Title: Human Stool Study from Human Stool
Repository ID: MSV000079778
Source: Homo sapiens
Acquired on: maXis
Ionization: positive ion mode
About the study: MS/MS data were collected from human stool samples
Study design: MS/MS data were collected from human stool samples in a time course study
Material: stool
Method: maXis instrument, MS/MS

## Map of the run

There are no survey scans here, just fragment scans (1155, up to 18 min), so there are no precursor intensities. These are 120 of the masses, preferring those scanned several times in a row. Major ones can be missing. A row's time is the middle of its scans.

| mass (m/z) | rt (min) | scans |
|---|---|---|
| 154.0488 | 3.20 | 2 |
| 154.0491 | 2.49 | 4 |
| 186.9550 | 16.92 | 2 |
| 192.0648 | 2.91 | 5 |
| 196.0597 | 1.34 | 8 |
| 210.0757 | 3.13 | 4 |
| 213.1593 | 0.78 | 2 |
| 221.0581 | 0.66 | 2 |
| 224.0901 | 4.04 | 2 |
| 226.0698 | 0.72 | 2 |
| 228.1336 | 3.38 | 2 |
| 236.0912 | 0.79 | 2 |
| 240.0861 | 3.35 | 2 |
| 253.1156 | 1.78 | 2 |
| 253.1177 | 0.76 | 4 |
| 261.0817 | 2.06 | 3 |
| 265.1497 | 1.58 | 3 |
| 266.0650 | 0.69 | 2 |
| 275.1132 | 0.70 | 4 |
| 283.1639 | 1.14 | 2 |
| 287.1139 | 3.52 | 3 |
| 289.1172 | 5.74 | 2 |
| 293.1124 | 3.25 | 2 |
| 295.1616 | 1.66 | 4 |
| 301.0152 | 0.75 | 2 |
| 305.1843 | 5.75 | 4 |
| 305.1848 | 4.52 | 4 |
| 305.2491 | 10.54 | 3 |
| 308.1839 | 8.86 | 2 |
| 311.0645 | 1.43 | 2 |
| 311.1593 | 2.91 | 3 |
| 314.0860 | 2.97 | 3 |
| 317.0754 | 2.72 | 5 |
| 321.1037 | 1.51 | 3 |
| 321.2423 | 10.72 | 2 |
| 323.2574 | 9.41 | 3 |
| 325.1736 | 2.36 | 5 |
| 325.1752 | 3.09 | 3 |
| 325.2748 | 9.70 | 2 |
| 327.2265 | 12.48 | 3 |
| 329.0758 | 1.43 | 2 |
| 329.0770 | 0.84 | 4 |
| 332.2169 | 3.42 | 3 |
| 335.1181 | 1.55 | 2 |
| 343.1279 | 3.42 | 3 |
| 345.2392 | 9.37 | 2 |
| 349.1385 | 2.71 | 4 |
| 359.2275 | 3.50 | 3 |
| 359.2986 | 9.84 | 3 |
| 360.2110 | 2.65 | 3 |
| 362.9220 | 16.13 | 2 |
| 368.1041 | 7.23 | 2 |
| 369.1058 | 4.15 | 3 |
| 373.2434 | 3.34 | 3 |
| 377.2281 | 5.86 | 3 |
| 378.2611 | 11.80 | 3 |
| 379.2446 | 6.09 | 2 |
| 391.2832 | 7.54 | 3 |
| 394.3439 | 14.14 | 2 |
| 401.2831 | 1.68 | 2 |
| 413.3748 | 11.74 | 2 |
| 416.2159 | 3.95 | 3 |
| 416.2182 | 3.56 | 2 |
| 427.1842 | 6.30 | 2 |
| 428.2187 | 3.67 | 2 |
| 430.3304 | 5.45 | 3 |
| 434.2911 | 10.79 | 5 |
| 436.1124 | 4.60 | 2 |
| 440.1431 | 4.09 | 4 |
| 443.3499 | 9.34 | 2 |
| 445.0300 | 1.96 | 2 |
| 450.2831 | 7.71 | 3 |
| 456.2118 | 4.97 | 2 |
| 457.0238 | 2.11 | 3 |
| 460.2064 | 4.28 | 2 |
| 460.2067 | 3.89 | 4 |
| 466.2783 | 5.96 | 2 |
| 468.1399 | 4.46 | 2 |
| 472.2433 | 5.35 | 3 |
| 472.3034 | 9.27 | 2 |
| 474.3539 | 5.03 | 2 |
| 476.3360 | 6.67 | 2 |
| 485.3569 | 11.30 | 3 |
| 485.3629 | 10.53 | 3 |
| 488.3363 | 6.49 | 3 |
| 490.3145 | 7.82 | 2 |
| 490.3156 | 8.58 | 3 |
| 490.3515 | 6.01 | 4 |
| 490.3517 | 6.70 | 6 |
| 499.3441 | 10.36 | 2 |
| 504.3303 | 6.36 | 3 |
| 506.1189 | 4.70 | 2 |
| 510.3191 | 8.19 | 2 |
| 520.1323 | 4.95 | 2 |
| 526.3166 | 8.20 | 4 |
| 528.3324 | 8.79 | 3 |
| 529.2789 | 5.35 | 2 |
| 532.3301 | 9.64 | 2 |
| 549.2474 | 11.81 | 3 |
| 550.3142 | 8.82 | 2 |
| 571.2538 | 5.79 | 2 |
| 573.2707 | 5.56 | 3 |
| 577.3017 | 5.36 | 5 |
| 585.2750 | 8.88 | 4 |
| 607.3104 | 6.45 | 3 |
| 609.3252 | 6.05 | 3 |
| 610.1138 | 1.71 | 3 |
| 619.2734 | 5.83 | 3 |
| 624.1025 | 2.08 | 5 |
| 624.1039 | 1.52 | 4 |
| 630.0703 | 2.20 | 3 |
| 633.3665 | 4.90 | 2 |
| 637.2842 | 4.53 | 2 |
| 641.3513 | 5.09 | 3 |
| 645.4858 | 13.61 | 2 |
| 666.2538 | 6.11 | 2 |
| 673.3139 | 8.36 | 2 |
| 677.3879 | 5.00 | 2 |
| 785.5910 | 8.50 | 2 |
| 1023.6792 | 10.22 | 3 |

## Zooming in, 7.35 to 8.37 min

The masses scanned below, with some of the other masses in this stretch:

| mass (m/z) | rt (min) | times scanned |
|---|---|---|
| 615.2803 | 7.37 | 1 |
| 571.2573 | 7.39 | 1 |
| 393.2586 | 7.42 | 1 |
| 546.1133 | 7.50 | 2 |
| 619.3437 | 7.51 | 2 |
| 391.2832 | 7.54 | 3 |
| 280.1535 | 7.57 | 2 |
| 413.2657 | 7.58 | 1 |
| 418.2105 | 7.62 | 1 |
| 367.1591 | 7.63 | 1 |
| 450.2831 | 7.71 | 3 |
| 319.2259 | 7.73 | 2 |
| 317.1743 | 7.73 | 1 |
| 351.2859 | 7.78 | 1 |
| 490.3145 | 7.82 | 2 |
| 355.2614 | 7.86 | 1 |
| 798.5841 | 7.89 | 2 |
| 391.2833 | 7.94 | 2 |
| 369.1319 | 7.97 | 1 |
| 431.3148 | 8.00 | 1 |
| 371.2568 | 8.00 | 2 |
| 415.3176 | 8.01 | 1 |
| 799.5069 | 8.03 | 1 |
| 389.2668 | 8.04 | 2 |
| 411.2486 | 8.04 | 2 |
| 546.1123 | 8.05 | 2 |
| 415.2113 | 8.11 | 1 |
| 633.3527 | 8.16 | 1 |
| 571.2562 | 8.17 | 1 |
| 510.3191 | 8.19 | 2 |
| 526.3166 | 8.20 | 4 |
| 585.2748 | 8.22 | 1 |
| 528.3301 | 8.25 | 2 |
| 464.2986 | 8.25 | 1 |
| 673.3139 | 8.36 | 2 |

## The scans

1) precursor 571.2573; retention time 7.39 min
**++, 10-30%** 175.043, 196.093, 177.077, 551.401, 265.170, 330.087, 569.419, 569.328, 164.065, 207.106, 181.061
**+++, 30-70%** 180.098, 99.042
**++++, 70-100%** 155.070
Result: No confident match or formula.

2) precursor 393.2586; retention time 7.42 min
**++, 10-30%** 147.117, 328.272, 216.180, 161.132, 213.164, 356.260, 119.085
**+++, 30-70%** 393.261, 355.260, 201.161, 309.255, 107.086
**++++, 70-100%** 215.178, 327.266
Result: Ion formula probably C23H37O5+.
Annotated peaks:
m/z 107.086 C8H11+
m/z 119.085 C9H11+
m/z 147.117 C11H15+
m/z 161.132 C12H17+
m/z 201.161 C15H21+
m/z 213.164 C16H21+
m/z 215.178 C16H23+
m/z 393.261 C23H37O5+ (precursor)

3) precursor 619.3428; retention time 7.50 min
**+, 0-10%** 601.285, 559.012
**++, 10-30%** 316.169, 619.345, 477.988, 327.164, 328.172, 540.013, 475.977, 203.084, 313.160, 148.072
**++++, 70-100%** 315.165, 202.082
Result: [M+Na]+ of C33H48N4O6, probably Stercobilinogen, CCC1C(=O)NC(Cc2[nH]c(Cc3[nH]c(CC4NC(=O)C(C)C4CC)c(C)c3CCC(=O)O)c(CCC(=O)O)c2C)C1C. This scan alone may not settle the call.
Possible structures for C33H48N4O6 [M+Na]+ (probability):
0.72 Stercobilinogen, CCC1C(=O)NC(Cc2[nH]c(Cc3[nH]c(CC4NC(=O)C(C)C4CC)c(C)c3CCC(=O)O)c(CCC(=O)O)c2C)C1C
0.28 something else

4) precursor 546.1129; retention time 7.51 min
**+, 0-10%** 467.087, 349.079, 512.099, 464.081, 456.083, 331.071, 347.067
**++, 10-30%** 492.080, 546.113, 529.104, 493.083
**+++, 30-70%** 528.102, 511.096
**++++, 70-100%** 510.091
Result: C27H20N3O10+; most likely C27H19N3O10 as [M+H]+. No structure assigned.
Annotated peaks:
m/z 349.079 C19H13N2O5+
m/z 456.083 C24H14N3O7+ (C3H6O3 lost)
m/z 467.087 C26H15N2O7+ (CH5NO3 lost)
m/z 492.080 C27H14N3O7+ (3 H2O lost)
m/z 510.091 C27H16N3O8+ (2 H2O lost)
m/z 528.102 C27H18N3O9+ (H2O lost)
m/z 546.113 C27H20N3O10+ (precursor)
Possible structures for C27H19N3O10 [M+H]+ (probability):
0.10 O=C(O)c1cc(N=C2C=C(Nc3ccc(O)c(C(=O)O)c3)C(=Nc3ccc(O)c(C(=O)O)c3)C=C2O)ccc1O
0.90 something else

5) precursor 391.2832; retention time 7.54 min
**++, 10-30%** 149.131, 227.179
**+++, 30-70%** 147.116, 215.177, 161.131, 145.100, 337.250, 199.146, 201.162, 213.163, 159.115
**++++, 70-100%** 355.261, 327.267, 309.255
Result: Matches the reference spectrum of 12-Ketolithocholic acid. Formula C24H38O4, ion [M+H]+, structure CC(CCC(=O)O)C1CCC2C3CCC4CC(O)CCC4(C)C3CC(=O)C12C. Regioisomers cannot be ruled out by MS2. (Lipids and lipid-like molecules > Steroids and steroid derivatives).
Annotated peaks:
m/z 145.100 C11H13+
m/z 147.116 C11H15+
m/z 149.131 C11H17+
m/z 159.115 C12H15+
m/z 161.131 C12H17+
m/z 199.146 C15H19+
m/z 201.162 C15H21+
m/z 213.163 C16H21+
m/z 215.177 C16H23+
m/z 227.179 C17H23+
m/z 309.255 C23H33+
m/z 327.267 C23H35O+ (CH2O2 + H2O lost)
m/z 337.250 C24H33O+ (3 H2O lost)
m/z 355.261 C24H35O2+ (2 H2O lost)

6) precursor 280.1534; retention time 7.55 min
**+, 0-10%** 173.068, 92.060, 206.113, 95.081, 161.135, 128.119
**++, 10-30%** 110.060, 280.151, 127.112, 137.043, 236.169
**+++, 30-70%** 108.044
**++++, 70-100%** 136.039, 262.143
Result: The ion is C15H22NO4+. Class: Benzene and substituted derivatives.
Annotated peaks:
m/z 108.044 C6H6NO+
m/z 110.060 C6H8NO+
m/z 127.112 C8H15O+
m/z 136.039 C7H6NO2+
m/z 262.143 C15H20NO3+ (H2O lost)
m/z 280.151 C15H22NO4+ (precursor)

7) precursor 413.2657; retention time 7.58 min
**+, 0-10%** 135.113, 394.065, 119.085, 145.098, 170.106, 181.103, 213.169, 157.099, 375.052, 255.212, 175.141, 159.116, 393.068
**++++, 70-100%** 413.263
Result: Elutes with scan 5, and together they fit one molecule, C24H38O4, as [M+H]+ there and [M+Na]+ here. That would make the ion C24H38NaO4+.

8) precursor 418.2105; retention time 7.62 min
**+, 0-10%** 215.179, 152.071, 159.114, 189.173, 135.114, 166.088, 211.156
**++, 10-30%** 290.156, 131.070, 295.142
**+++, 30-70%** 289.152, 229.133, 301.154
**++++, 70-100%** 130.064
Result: C25H28N3O3+; most likely C25H27N3O3 as [M+H]+. No structure assigned. This scan alone may not settle the call.
Annotated peaks:
m/z 130.064 C9H8N+
m/z 152.071 C8H10NO2+
m/z 215.179 C16H23+
m/z 229.133 C14H17N2O+
m/z 289.152 C16H21N2O3+
m/z 295.142 C18H19N2O2+
m/z 301.154 C17H21N2O3+

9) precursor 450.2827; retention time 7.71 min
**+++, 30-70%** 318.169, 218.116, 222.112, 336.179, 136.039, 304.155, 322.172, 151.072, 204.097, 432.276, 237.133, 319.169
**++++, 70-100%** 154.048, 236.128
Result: Ion formula probably C25H40NO6+.
Annotated peaks:
m/z 136.039 C7H6NO2+
m/z 154.048 C7H8NO3+
m/z 218.116 C13H16NO2+
m/z 222.112 C12H16NO3+
m/z 236.128 C13H18NO3+
m/z 304.155 C17H22NO4+
m/z 318.169 C18H24NO4+
m/z 319.169 C22H23O2+
m/z 336.179 C18H26NO5+
m/z 432.276 C25H38NO5+ (H2O lost)
Possible structures for C25H39NO6 [M+H]+ (probability):
0.04 O=C(CCCCCCCCCCCCCCCO)CC(=O)OCc1cccc([N+](=O)[O-])c1 (in silico)
0.03 CCCCCCC(O)CCCCCCCCC(=O)CC(=O)OCc1cccc([N+](=O)[O-])c1 (in silico)
0.03 CCCCCCCCCCCCCC(O)CC(=O)CC(=O)OCc1cccc([N+](=O)[O-])c1 (in silico)
0.90 something else

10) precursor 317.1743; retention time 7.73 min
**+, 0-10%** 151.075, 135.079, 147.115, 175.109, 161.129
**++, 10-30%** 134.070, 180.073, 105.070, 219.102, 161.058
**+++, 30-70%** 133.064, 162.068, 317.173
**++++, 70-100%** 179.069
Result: C19H25O4+; most likely C19H24O4 as [M+H]+. No structure assigned.
Annotated peaks:
m/z 105.070 C8H9+
m/z 133.064 C9H9O+
m/z 135.079 C9H11O+
m/z 147.115 C11H15+
m/z 151.075 C9H11O2+
m/z 161.058 C10H9O2+
m/z 179.069 C10H11O3+
m/z 219.102 C13H15O3+ (C6H10O lost)
m/z 317.173 C19H25O4+ (precursor)

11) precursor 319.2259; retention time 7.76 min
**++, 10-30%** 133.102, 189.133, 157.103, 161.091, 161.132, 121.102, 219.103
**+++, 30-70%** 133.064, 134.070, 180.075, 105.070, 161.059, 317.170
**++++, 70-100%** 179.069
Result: The ion is C20H31O3+.
Annotated peaks:
m/z 105.070 C8H9+
m/z 133.064 C9H9O+
m/z 161.059 C10H9O2+
m/z 161.132 C12H17+
m/z 179.069 C10H11O3+

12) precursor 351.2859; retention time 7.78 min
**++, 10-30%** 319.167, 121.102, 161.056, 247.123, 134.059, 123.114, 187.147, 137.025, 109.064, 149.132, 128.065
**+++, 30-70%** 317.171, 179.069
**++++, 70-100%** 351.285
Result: Small ions: 149.132 C11H17+, 121.102 C9H13+.

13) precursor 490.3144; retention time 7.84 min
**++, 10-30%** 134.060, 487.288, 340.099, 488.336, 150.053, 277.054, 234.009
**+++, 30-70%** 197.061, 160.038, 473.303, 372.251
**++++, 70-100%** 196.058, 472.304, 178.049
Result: Precursor loses H2O to 472.304.

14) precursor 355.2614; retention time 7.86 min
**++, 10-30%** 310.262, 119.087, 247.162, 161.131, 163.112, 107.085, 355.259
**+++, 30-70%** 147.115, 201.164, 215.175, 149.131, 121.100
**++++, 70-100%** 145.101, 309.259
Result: Ion formula probably C24H35O2+. May be an in-source fragment.

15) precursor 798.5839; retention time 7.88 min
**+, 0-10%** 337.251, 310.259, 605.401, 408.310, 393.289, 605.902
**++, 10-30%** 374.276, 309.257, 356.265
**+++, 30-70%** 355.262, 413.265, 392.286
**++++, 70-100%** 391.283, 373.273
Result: Likely 12-Ketolithocholic acid, CC(CCC(=O)O)C1CCC2C3CCC4CC(O)CCC4(C)C3CC(=O)C12C or a close isomer (C24H38O4, [2M+NH4]+). Class: Steroids and steroid derivatives. This ion alone may not settle the call.
Annotated peaks:
m/z 309.257 C23H33+
m/z 337.251 C24H33O+
m/z 355.262 C24H35O2+
m/z 373.273 C24H37O3+
m/z 391.283 C24H39O4+
m/z 408.310 C24H42NO4+
m/z 413.265 C26H37O4+
m/z 605.401 C35H57O8+

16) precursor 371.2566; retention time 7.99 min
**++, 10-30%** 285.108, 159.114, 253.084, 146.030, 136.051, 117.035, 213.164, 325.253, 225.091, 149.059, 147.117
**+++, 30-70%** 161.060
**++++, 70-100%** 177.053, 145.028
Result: [M+H-H2O]+ of C24H36O4; best candidate, uncertain: 3,12-Diketocholanic acid, CC(CCC(=O)O)C1CCC2C3CCC4CC(=O)CCC4(C)C3CC(=O)C12C. Class: Steroids and steroid derivatives. This scan alone may not settle the call.
Annotated peaks:
m/z 145.028 C9H5O2+
m/z 147.117 C11H15+
m/z 149.059 C9H9O2+
m/z 161.060 C10H9O2+
m/z 177.053 C10H9O3+
m/z 213.164 C16H21+
m/z 325.253 C23H33O+ (CH2O2 lost)
Possible structures for C24H36O4 [M+H-H2O]+ (probability):
0.56 3,12-Diketocholanic acid, CC(CCC(=O)O)C1CCC2C3CCC4CC(=O)CCC4(C)C3CC(=O)C12C
0.04 7,12-Dioxo-5beta-cholan-24-oic acid, CC(CCC(=O)O)C1CCC2C3C(=O)CC4CCCCC4(C)C3CC(=O)C12C
0.40 something else

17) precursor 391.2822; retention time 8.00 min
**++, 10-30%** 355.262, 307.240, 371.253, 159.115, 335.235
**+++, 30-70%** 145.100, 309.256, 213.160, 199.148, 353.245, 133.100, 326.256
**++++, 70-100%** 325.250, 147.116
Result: Appears at about the same time as scan 15, and the two masses fit one molecule, C24H38O4, as [2M+NH4]+ there and [M+H]+ here. [M+H]+ of C24H38O4; best candidate, uncertain: 12-Ketolithocholic acid, CC(CCC(=O)O)C1CCC2C3CCC4CC(O)CCC4(C)C3CC(=O)C12C. Class: Steroids and steroid derivatives.
Annotated peaks:
m/z 133.100 C10H13+
m/z 145.100 C11H13+
m/z 147.116 C11H15+
m/z 159.115 C12H15+
m/z 199.148 C15H19+
m/z 307.240 C23H31+
m/z 309.256 C23H33+
m/z 325.250 C23H33O+
m/z 355.262 C24H35O2+ (2 H2O lost)
Possible structures for C24H38O4 [M+H]+ (probability):
0.51 12-Ketolithocholic acid, CC(CCC(=O)O)C1CCC2C3CCC4CC(O)CCC4(C)C3CC(=O)C12C
0.04 7beta-Hydroxy-12-oxo-5beta-cholan-24-oic Acid, CC(CCC(=O)O)C1CCC2C3C(O)CC4CCCCC4(C)C3CC(=O)C12C
0.45 something else

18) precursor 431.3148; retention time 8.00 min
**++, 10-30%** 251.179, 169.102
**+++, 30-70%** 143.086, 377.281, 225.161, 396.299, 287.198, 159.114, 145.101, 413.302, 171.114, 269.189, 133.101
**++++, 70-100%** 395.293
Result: The ion is C27H43O4+. Class: Steroids and steroid derivatives.
Annotated peaks:
m/z 133.101 C10H13+
m/z 143.086 C11H11+
m/z 145.101 C11H13+
m/z 169.102 C13H13+
m/z 225.161 C17H21+
m/z 269.189 C19H25O+
m/z 287.198 C19H27O2+
m/z 377.281 C27H37O+ (3 H2O lost)
m/z 395.293 C27H39O2+ (2 H2O lost)
m/z 413.302 C27H41O3+ (H2O lost)

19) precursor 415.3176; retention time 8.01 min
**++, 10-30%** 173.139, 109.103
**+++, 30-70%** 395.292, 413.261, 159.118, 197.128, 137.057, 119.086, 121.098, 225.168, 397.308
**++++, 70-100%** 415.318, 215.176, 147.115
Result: The ion is C27H43O3+.

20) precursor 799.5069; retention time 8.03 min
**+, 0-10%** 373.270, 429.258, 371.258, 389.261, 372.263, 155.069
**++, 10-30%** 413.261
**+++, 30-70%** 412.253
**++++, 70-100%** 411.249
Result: Comes out with scan 16, and the two masses fit one molecule, C24H36O4, as [M+H-H2O]+ there and [2M+Na]+ here. So this ion is probably C48H72NaO8+.
Annotated peaks:
m/z 413.261 C24H38NaO4+

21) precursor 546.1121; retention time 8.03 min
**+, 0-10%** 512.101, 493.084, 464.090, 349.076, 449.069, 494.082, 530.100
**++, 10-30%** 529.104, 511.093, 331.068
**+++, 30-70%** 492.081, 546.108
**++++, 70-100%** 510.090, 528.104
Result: C27H20N3O10+; most likely C27H19N3O10 as [M+H]+. No structure assigned.
Annotated peaks:
m/z 331.068 C19H11N2O4+
m/z 492.081 C27H14N3O7+ (3 H2O lost)
m/z 494.082 C23H16N3O10+ (C4H4 lost)
m/z 510.090 C27H16N3O8+ (2 H2O lost)
m/z 528.104 C27H18N3O9+ (H2O lost)
m/z 546.108 C27H20N3O10+ (precursor)

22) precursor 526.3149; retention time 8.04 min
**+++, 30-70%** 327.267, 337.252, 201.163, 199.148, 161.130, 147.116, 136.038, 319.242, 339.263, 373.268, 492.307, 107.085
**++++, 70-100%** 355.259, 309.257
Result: Small ions: 107.085 C8H11+. Formula candidates: C31H44NO6+ 0.39. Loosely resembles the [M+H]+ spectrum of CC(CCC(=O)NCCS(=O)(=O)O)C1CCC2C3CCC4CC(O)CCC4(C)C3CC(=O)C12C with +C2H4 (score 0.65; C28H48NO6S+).

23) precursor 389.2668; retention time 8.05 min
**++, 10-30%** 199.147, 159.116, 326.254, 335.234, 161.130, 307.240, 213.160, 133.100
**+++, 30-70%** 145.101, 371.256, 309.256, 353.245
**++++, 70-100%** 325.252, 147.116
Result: The ion is C24H37O4+. Class: Steroids and steroid derivatives.
Annotated peaks:
m/z 133.100 C10H13+
m/z 145.101 C11H13+
m/z 147.116 C11H15+
m/z 159.116 C12H15+
m/z 161.130 C12H17+
m/z 199.147 C15H19+
m/z 307.240 C23H31+
m/z 309.256 C23H33+ (CH4O4 lost)
m/z 325.252 C23H33O+ (CH2O2 + H2O lost)
m/z 335.234 C24H31O+ (3 H2O lost)
m/z 353.245 C24H33O2+ (2 H2O lost)
m/z 371.256 C24H35O3+ (H2O lost)

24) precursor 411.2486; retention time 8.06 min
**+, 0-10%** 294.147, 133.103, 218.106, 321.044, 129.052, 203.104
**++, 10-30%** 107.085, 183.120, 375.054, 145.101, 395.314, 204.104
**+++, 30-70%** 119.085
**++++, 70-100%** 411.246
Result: The ion is C24H36NaO4+. This ion alone may not settle the call.

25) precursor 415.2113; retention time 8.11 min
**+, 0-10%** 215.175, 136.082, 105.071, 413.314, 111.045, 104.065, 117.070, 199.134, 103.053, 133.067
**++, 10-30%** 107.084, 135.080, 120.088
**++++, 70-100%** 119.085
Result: Ion formula probably C24H31O6+.
Annotated peaks:
m/z 103.053 C8H7+
m/z 107.084 C8H11+
m/z 117.070 C9H9+
m/z 119.085 C9H11+
m/z 135.080 C9H11O+

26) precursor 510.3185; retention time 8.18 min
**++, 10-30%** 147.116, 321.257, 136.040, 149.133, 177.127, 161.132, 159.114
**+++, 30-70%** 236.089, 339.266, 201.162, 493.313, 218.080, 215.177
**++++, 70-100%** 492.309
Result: Ion formula probably C31H44NO5+.
Annotated peaks:
m/z 136.040 C7H6NO2+
m/z 147.116 C11H15+
m/z 149.133 C11H17+
m/z 161.132 C12H17+
m/z 177.127 C12H17O+
m/z 201.162 C15H21+
m/z 215.177 C16H23+
m/z 218.080 C12H12NO3+
m/z 236.089 C12H14NO4+
m/z 321.257 C24H33+
m/z 339.266 C24H35O+
m/z 492.309 C31H42NO4+ (H2O lost)
Possible structures for C31H45NO6 [M+H-H2O]+ (probability):
0.20 CC(CCC(=O)Nc1ccc(O)c(C(=O)O)c1)C1CCC2C3CCC4CC(O)CCC4(C)C3CC(O)C12C (in silico)
0.80 something else

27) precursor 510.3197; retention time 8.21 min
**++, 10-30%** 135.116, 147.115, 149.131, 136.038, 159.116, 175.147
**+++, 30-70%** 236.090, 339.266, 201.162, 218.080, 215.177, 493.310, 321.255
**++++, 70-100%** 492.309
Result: Ion formula probably C31H44NO5+.
Annotated peaks:
m/z 135.116 C10H15+
m/z 136.038 C7H6NO2+
m/z 147.115 C11H15+
m/z 149.131 C11H17+
m/z 159.116 C12H15+
m/z 175.147 C13H19+
m/z 201.162 C15H21+
m/z 215.177 C16H23+
m/z 218.080 C12H12NO3+
m/z 236.090 C12H14NO4+
m/z 321.255 C24H33+
m/z 339.266 C24H35O+
m/z 492.309 C31H42NO4+ (H2O lost)

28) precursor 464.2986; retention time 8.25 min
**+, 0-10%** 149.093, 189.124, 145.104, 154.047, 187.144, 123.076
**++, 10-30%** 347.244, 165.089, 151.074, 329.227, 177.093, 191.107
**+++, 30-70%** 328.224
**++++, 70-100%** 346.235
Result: Ion formula probably C26H42NO6+.
Annotated peaks:
m/z 151.074 C9H11O2+
m/z 165.089 C10H13O2+
m/z 191.107 C12H15O2+
m/z 328.224 C21H30NO2+
m/z 346.235 C21H32NO3+

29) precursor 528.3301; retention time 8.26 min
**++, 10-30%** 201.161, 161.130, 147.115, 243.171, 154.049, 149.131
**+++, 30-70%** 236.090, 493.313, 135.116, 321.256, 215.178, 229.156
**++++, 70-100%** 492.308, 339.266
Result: C31H46NO6+; most likely C31H45NO6 as [M+H]+. No structure assigned. Class: Steroids and steroid derivatives.
Annotated peaks:
m/z 135.116 C10H15+
m/z 147.115 C11H15+
m/z 149.131 C11H17+
m/z 154.049 C7H8NO3+
m/z 161.130 C12H17+
m/z 201.161 C15H21+
m/z 215.178 C16H23+
m/z 229.156 C16H21O+
m/z 236.090 C12H14NO4+
m/z 243.171 C17H23O+
m/z 321.256 C24H33+
m/z 339.266 C24H35O+
m/z 492.308 C31H42NO4+ (2 H2O lost)
Possible structures for C31H45NO6 [M+H]+ (probability):
0.18 CC(CCC(=O)Nc1ccc(O)c(C(=O)O)c1)C1CCC2C3CCC4CC(O)CCC4(C)C3CC(O)C12C (in silico)
0.06 CC(CCC(=O)Nc1ccc(O)c(C(=O)O)c1)C1CCC2C3C(O)CC4CC(O)CCC4(C)C3CCC12C
0.76 something else

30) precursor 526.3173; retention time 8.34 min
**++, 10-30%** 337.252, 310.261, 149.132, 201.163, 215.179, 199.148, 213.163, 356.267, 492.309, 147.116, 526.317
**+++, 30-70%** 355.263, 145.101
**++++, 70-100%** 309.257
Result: Small ions: 149.132 C11H17+, 145.101 C11H13+. Formula candidates: C28H48NO6S+ 0.49. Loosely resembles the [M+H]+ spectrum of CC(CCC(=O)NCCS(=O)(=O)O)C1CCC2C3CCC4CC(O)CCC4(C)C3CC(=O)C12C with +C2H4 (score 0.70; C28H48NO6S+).

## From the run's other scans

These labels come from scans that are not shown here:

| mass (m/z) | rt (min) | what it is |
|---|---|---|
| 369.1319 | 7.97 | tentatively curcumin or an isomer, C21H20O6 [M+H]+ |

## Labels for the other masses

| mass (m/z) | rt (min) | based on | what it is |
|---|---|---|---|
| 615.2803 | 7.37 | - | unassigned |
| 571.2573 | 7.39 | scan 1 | unassigned |
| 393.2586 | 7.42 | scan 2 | tentatively C23H37O5+ |
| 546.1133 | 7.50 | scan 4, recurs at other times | probably C27H19N3O10 [M+H]+ (perhaps background, or a peak's tail) |
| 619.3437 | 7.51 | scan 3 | likely Stercobilinogen, C33H48N4O6 [M+Na]+ |
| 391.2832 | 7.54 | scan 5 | putatively 12-Ketolithocholic acid, C24H38O4 [M+H]+ |
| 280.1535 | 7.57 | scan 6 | C15H22NO4+ |
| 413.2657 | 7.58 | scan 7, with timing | probably [M+Na]+ of the molecule that gives 391.2832 (putatively 12-Ketolithocholic acid) |
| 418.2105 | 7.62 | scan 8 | probably C25H27N3O3 [M+H]+ |
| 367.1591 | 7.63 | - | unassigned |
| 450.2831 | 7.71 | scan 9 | tentatively C25H40NO6+ |
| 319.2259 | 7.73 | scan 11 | C20H31O3+ |
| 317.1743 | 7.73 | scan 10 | probably C19H24O4 [M+H]+ |
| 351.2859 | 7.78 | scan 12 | unassigned |
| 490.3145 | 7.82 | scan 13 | unassigned |
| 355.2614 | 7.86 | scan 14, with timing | probably [M+H-2H2O]+ of the molecule that gives 798.5841 (likely 12-Ketolithocholic acid or an isomer) |
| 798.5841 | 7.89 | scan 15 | likely 12-Ketolithocholic acid or an isomer, C24H38O4 [2M+NH4]+ |
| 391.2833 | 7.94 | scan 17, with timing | probably [M+H]+ of the molecule that gives 798.5841 (likely 12-Ketolithocholic acid or an isomer) |
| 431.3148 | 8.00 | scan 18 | C27H43O4+ |
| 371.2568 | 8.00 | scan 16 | tentatively 3,12-Diketocholanic acid, C24H36O4 [M+H-H2O]+ |
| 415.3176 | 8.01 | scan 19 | probably C27H43O3+ |
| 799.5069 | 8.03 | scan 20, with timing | probably [2M+Na]+ of the molecule that gives 371.2568 (tentatively 3,12-Diketocholanic acid) |
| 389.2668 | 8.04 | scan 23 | C24H37O4+ |
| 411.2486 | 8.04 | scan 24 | probably C24H36NaO4+ |
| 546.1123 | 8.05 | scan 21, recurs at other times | probably C27H19N3O10 [M+H]+ (perhaps background, or a peak's tail) |
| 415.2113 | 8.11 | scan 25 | tentatively C24H31O6+ |
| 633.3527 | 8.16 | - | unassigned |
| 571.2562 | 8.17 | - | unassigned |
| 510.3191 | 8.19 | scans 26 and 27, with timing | probably [M+H-H2O]+ of the molecule that gives 528.3301 (C31H45NO6) |
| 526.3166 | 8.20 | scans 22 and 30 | unassigned |
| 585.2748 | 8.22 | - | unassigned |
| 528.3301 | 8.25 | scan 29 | probably C31H45NO6 [M+H]+ |
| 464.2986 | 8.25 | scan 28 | tentatively C26H42NO6+ |
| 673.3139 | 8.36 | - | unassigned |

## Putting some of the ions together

- At 7.54 min, 2 masses probably come from one molecule, putatively 12-Ketolithocholic acid (C24H38O4): 391.2832 [M+H]+ and 413.2657 [M+Na]+.
- At 7.89 min, 3 masses probably come from one molecule, likely 12-Ketolithocholic acid or an isomer (C24H38O4): 798.5841 [2M+NH4]+, 391.2833 [M+H]+ and 355.2614 [M+H-2H2O]+.
- At 8.00 min, 2 masses probably come from one molecule, tentatively 3,12-Diketocholanic acid (C24H36O4): 371.2568 [M+H-H2O]+ and 799.5069 [2M+Na]+.
- At 8.25 min, 2 masses probably come from one molecule, C31H45NO6: 528.3301 [M+H]+ and 510.3191 [M+H-H2O]+.